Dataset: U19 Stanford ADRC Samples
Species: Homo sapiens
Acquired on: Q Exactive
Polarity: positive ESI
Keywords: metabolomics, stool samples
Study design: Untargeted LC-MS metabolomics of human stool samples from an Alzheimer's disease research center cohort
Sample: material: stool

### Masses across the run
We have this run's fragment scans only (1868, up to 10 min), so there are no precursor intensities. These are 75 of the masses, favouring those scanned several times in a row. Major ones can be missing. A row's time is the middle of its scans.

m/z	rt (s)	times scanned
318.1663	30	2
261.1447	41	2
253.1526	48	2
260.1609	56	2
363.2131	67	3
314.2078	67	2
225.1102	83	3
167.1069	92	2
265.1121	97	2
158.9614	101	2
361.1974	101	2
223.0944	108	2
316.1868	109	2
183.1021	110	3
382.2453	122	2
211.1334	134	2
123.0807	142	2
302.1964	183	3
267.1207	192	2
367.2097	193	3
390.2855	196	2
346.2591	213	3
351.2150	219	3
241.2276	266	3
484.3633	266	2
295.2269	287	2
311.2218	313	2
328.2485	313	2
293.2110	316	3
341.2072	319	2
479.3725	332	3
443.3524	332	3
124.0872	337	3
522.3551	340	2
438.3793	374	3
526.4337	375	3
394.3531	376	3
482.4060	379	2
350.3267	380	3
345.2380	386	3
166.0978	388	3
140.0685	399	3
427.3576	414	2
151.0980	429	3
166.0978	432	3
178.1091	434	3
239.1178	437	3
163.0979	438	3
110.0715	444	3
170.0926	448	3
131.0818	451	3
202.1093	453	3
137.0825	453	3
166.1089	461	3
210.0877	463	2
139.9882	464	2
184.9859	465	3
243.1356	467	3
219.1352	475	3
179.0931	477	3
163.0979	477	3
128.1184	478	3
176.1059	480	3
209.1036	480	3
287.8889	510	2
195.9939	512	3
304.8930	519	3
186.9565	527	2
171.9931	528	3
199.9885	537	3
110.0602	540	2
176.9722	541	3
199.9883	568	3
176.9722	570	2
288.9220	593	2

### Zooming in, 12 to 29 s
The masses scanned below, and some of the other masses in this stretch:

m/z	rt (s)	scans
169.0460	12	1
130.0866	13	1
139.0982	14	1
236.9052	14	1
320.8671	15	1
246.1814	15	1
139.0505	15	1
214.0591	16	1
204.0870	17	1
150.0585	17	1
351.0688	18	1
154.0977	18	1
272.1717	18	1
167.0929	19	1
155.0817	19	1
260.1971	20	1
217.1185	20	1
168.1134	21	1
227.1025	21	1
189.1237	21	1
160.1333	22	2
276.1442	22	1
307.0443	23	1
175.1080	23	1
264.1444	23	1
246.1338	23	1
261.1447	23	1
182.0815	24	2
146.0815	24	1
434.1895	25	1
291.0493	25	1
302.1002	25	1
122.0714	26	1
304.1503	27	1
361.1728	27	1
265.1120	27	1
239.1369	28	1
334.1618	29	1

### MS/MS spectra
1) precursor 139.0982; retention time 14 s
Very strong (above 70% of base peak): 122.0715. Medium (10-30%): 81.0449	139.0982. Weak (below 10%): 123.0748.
[M+H]+ of C6H10N4, probably Cc1ncc(CN)c(N)n1.
Annotated peaks:
139.0982 C6H11N4+ (precursor)
122.0715 C6H8N3+ (loss of NH3)
81.0449 C4H5N2+ (loss of C2H6N2)
Possible structures for C6H10N4 [M+H]+ (probability):
0.77 Cc1ncc(CN)c(N)n1
0.23 other

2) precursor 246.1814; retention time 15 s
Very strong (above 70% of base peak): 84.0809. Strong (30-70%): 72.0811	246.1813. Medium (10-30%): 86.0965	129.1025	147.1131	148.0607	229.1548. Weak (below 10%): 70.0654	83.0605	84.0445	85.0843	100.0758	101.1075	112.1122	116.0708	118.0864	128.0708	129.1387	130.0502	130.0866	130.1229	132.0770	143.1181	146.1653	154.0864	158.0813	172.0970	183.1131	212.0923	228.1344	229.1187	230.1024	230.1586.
C11H24N3O3+; most likely C11H23N3O3 as [M+H]+. No structure assigned. Class: Carboxylic acids and derivatives.
Annotated peaks:
246.1813 C11H24N3O3+ (precursor)
229.1548 C11H21N2O3+ (loss of NH3)
183.1131 C9H15N2O2+
172.0970 C8H14NO3+ (loss of C3H10N2)
158.0813 C7H12NO3+ (loss of C4H12N2)
147.1131 C6H15N2O2+ (loss of C5H9NO)
130.1229 C7H16NO+
130.0866 C6H12NO2+
129.1025 C6H13N2O+
116.0708 C5H10NO2+
112.1122 C7H14N+
101.1075 C5H13N2+
86.0965 C5H12N+
84.0809 C5H10N+
84.0445 C4H6NO+
72.0811 C4H10N+
70.0654 C4H8N+
Possible structures for C11H23N3O3 [M+H]+ (probability):
0.45 N8-succinylspermidine, NCCCNCCCCNC(=O)CCC(=O)O
0.55 other

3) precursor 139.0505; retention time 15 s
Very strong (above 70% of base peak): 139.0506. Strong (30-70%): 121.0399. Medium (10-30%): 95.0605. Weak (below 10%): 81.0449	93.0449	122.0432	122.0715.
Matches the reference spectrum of Urocanic acid. Formula C6H6N2O2, ion [M+H]+, structure O=C(O)C=Cc1cnc[nH]1.
Annotated peaks:
139.0506 C6H7N2O2+ (precursor)
121.0399 C6H5N2O+ (loss of H2O)
95.0605 C5H7N2+ (loss of CO2)
93.0449 C5H5N2+ (loss of CH2O2)

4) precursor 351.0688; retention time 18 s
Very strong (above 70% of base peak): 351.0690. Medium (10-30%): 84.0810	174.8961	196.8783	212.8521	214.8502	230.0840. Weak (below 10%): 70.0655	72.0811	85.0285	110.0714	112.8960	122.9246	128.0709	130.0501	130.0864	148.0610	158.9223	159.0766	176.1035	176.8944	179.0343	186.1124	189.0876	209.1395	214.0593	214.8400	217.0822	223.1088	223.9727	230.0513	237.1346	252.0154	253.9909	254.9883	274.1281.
Fragments with one fitting formula: 159.0766 C6H11N2O3+, 148.0610 C5H10NO4+, 130.0864 C6H12NO2+, 130.0501 C5H8NO3+, 128.0709 C6H10NO2+, 110.0714 C5H8N3+, 85.0285 C4H5O2+, 84.0810 C5H10N+, 72.0811 C4H10N+, 70.0655 C4H8N+. Often a marker: 110.0714 (histidine immonium), 84.0810 (lysine or pipecolate immonium), 70.0655 (proline immonium); isomers are possible.

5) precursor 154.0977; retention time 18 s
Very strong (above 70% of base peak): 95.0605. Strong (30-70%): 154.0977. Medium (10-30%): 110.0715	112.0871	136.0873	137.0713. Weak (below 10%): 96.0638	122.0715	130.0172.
Ion formula C7H12N3O+; adduct and structure open.
Annotated peaks:
154.0977 C7H12N3O+ (precursor)
137.0713 C7H9N2O+ (loss of NH3)
136.0873 C7H10N3+ (loss of H2O)
122.0715 C6H8N3+ (loss of CH4O)
112.0871 C5H10N3+ (loss of C2H2O)
110.0715 C5H8N3+ (loss of C2H4O)
95.0605 C5H7N2+ (loss of C2H5NO)

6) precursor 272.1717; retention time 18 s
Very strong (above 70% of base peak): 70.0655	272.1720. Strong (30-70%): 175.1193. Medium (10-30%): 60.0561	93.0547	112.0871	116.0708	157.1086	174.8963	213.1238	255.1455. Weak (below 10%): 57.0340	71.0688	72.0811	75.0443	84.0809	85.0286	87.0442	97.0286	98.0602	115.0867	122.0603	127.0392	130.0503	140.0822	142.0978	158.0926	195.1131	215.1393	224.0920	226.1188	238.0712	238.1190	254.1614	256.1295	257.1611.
Level 3: C11H21N5O3 | [M+H]+ | Prolylarginine or isomer | N=C(N)NCCCC(NC(=O)C1CCCN1)C(=O)O. (Carboxylic acids and derivatives).
Annotated peaks:
272.1720 C11H22N5O3+ (precursor)
255.1455 C11H19N4O3+ (loss of NH3)
254.1614 C11H20N5O2+ (loss of H2O)
226.1188 C10H16N3O3+ (loss of CH6N2)
213.1238 C10H17N2O3+ (loss of CH5N3)
195.1131 C10H15N2O2+ (loss of CH7N3O)
175.1193 C6H15N4O2+ (loss of C5H7NO)
158.0926 C6H12N3O2+
157.1086 C6H13N4O+
140.0822 C6H10N3O+
130.0503 C5H8NO3+
116.0708 C5H10NO2+
115.0867 C5H11N2O+
112.0871 C5H10N3+
98.0602 C5H8NO+
84.0809 C5H10N+
72.0811 C4H10N+
70.0655 C4H8N+

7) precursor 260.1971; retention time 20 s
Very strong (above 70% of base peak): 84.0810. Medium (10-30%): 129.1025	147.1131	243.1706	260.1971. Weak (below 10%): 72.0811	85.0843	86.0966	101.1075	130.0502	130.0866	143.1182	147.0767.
[M+H]+, C12H25N3O3, CC(C)CC(NC(=O)C(N)CCCCN)C(=O)O, H-Lys-Leu-OH [level 2] Alternative with the same formula: Lysyl-Isoleucine (CCC(C)C(NC(=O)C(N)CCCCN)C(=O)O).
Annotated peaks:
260.1971 C12H26N3O3+ (precursor)
243.1706 C12H23N2O3+ (loss of NH3)
147.1131 C6H15N2O2+
147.0767 C5H11N2O3+
130.0866 C6H12NO2+
130.0502 C5H8NO3+
129.1025 C6H13N2O+
101.1075 C5H13N2+
86.0966 C5H12N+
84.0810 C5H10N+

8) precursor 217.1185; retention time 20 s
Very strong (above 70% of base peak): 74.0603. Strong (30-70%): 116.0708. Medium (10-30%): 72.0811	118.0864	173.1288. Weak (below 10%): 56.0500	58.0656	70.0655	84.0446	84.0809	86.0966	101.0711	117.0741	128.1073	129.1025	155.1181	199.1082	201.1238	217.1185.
C9H16N2O4, [M+H]+: H-thr-pro-oh or an isomer (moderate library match). CC(O)C(N)C(=O)N1CCCC1C(=O)O. Compound class: Organic acids and derivatives > Carboxylic acids and derivatives.
Annotated peaks:
217.1185 C9H17N2O4+ (precursor)
199.1082 C9H15N2O3+ (loss of H2O)
129.1025 C6H13N2O+ (loss of C3H4O3)
116.0708 C5H10NO2+
101.0711 C4H9N2O+
86.0966 C5H12N+
84.0809 C5H10N+
84.0446 C4H6NO+
74.0603 C3H8NO+
72.0811 C4H10N+
70.0655 C4H8N+
58.0656 C3H8N+
56.0500 C3H6N+

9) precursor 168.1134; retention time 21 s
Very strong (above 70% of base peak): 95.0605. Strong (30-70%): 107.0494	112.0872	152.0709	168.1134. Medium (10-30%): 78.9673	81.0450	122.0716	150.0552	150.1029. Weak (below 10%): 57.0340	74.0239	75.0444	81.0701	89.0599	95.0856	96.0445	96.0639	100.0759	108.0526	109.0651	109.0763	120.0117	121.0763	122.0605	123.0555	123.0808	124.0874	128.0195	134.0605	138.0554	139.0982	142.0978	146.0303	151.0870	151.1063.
Tentatively N-[2-(1H-imidazol-5-yl)ethyl]propanamide, CCC(=O)NCCc1cnc[nH]1 or a related isomer (C8H13N3O, [M+H]+). The candidate was generated in silico. Class: Azoles.
Annotated peaks:
168.1134 C8H14N3O+ (precursor)
151.0870 C8H11N2O+ (loss of NH3)
150.1029 C8H12N3+ (loss of H2O)
122.0716 C6H8N3+ (loss of C2H6O)
122.0605 C7H8NO+ (loss of CH6N2)
112.0872 C5H10N3+ (loss of C3H4O)
109.0651 C7H9O+ (loss of CH5N3)
107.0494 C7H7O+ (loss of CH7N3)
100.0759 C5H10NO+ (loss of C3H4N2)
96.0445 C5H6NO+ (loss of C3H8N2)
95.0605 C5H7N2+ (loss of C3H7NO)
81.0701 C6H9+ (loss of C2H5N3O)
81.0450 C4H5N2+ (loss of C4H9NO)
57.0340 C3H5O+

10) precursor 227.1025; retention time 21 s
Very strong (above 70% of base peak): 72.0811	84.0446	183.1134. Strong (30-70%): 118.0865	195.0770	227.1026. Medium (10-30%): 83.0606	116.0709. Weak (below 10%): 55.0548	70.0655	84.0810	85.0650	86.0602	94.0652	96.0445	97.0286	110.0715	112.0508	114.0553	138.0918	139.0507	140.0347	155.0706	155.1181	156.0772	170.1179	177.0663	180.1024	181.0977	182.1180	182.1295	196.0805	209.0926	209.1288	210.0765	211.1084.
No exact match. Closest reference: Pyroglutamylvaline, CC(C)C(NC(=O)C1CCC(=O)N1)C(=O)O ([M+H]+ 229.1183), shifted by -2.0157 (-H2). (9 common, 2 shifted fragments) So [M+H]+ of C10H14N2O4. Probably two fewer hydrogens (one more ring or double bond); the site is not known. The scaffold is a hypothesis.
Annotated peaks:
227.1026 C10H15N2O4+ (precursor)
209.0926 C10H13N2O3+ (loss of H2O)
183.1134 C9H15N2O2+ (loss of CO2)
181.0977 C9H13N2O2+ (loss of CH2O2)
155.1181 C8H15N2O+ (loss of C2O3)
138.0918 C8H12NO+ (loss of C2H3NO3)
118.0865 C5H12NO2+
116.0709 C5H10NO2+
114.0553 C5H8NO2+
84.0810 C5H10N+
84.0446 C4H6NO+
72.0811 C4H10N+
70.0655 C4H8N+
55.0548 C4H7+

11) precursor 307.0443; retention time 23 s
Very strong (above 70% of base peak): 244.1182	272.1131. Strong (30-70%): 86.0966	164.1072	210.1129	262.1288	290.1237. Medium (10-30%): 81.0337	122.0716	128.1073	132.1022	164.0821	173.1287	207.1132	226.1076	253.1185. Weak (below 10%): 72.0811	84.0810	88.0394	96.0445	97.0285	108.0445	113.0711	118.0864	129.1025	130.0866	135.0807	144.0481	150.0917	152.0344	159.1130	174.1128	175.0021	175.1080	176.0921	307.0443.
Best ion formula, uncertain: C10H12KN4O5+. This ion alone may not settle the call. Much of the strong signal is not assigned to this ion.

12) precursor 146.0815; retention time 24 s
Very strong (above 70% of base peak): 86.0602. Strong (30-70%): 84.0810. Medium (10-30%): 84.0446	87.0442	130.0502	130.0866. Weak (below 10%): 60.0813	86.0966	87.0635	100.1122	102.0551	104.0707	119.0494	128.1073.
Formula C6H11NO3, ion [M+H]+. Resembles 4-acetamidobutanoate (CC(=O)NCCCC(=O)O) but not peak for peak; possibly an isomer. Belongs to Organic acids and derivatives / Carboxylic acids and derivatives.
Annotated peaks:
104.0707 C4H10NO2+ (loss of C2H2O)
87.0442 C4H7O2+ (loss of C2H5NO)
86.0602 C4H8NO+ (loss of C2H4O2)
84.0810 C5H10N+ (loss of CH2O3)

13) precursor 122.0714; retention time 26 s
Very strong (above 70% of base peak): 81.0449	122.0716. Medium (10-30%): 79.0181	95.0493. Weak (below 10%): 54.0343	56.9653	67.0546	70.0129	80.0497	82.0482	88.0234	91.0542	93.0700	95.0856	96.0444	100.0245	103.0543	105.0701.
Ion formula C6H8N3+; adduct and structure open. May be an in-source fragment.
Annotated peaks:
122.0716 C6H8N3+ (precursor)
81.0449 C4H5N2+ (loss of C2H3N)
80.0497 C5H6N+ (loss of CH2N2)

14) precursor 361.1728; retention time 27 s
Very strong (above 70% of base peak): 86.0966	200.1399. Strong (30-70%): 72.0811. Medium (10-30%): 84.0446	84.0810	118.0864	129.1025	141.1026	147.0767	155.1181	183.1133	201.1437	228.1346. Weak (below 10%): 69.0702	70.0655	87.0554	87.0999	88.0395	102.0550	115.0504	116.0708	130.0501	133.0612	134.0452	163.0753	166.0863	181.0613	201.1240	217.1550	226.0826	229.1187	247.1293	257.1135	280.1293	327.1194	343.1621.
C14H25N4O7+; most likely C14H24N4O7 as [M+H]+. No structure assigned.
Annotated peaks:
280.1293 C13H18N3O4+
257.1135 C11H17N2O5+
247.1293 C10H19N2O5+
229.1187 C10H17N2O4+
228.1346 C10H18N3O3+
226.0826 C9H12N3O4+
217.1550 C10H21N2O3+
201.1240 C9H17N2O3+
200.1399 C9H18N3O2+
183.1133 C9H15N2O2+
166.0863 C9H12NO2+
163.0753 C10H11O2+
155.1181 C8H15N2O+
147.0767 C5H11N2O3+
141.1026 C7H13N2O+
134.0452 C4H8NO4+
130.0501 C5H8NO3+
129.1025 C6H13N2O+
118.0864 C5H12NO2+
116.0708 C5H10NO2+
115.0504 C4H7N2O2+
102.0550 C4H8NO2+
88.0395 C3H6NO2+
87.0554 C3H7N2O+
86.0966 C5H12N+
84.0810 C5H10N+
84.0446 C4H6NO+
72.0811 C4H10N+
70.0655 C4H8N+
69.0702 C5H9+

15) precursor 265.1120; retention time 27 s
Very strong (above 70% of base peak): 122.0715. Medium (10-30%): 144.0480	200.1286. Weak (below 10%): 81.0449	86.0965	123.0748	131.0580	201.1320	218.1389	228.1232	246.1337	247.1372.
Ion formula C12H17N4OS+; adduct and structure open. Class: Diazines.
Annotated peaks:
144.0480 C6H10NOS+
122.0715 C6H8N3+

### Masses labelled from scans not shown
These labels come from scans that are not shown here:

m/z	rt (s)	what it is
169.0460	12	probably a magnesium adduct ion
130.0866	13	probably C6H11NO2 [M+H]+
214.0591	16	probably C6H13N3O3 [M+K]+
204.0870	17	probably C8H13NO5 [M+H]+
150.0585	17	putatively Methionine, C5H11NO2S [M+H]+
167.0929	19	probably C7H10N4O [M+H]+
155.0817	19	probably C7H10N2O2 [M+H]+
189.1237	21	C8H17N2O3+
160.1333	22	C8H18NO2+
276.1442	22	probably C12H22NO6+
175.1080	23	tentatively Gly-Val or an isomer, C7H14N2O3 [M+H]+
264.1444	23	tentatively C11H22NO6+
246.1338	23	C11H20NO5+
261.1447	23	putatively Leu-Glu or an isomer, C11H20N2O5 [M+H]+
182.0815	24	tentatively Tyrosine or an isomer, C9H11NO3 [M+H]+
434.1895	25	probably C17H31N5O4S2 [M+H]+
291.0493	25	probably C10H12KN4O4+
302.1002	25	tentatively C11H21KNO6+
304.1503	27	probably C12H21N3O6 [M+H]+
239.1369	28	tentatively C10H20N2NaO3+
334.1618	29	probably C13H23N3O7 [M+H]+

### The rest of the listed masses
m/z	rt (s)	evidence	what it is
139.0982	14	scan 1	likely Cc1ncc(CN)c(N)n1, C6H10N4 [M+H]+
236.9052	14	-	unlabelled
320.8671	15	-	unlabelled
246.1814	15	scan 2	probably C11H23N3O3 [M+H]+
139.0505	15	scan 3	putatively Urocanic acid, C6H6N2O2 [M+H]+
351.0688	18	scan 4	unlabelled
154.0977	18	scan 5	C7H12N3O+
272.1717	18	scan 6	tentatively Prolylarginine or an isomer, C11H21N5O3 [M+H]+
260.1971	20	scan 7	putatively H-Lys-Leu-OH or an isomer, C12H25N3O3 [M+H]+
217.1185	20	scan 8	tentatively H-thr-pro-oh or an isomer, C9H16N2O4 [M+H]+
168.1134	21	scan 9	tentatively N-[2-(1H-imidazol-5-yl)ethyl]propanamide or an isomer, C8H13N3O [M+H]+
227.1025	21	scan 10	probably C10H14N2O4 [M+H]+
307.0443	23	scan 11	tentatively C10H12KN4O5+ (the spectrum may be mixed)
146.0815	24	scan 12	tentatively 4-acetamidobutanoate or an isomer, C6H11NO3 [M+H]+
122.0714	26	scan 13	C6H8N3+
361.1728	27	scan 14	probably C14H24N4O7 [M+H]+
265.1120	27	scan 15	C12H17N4OS+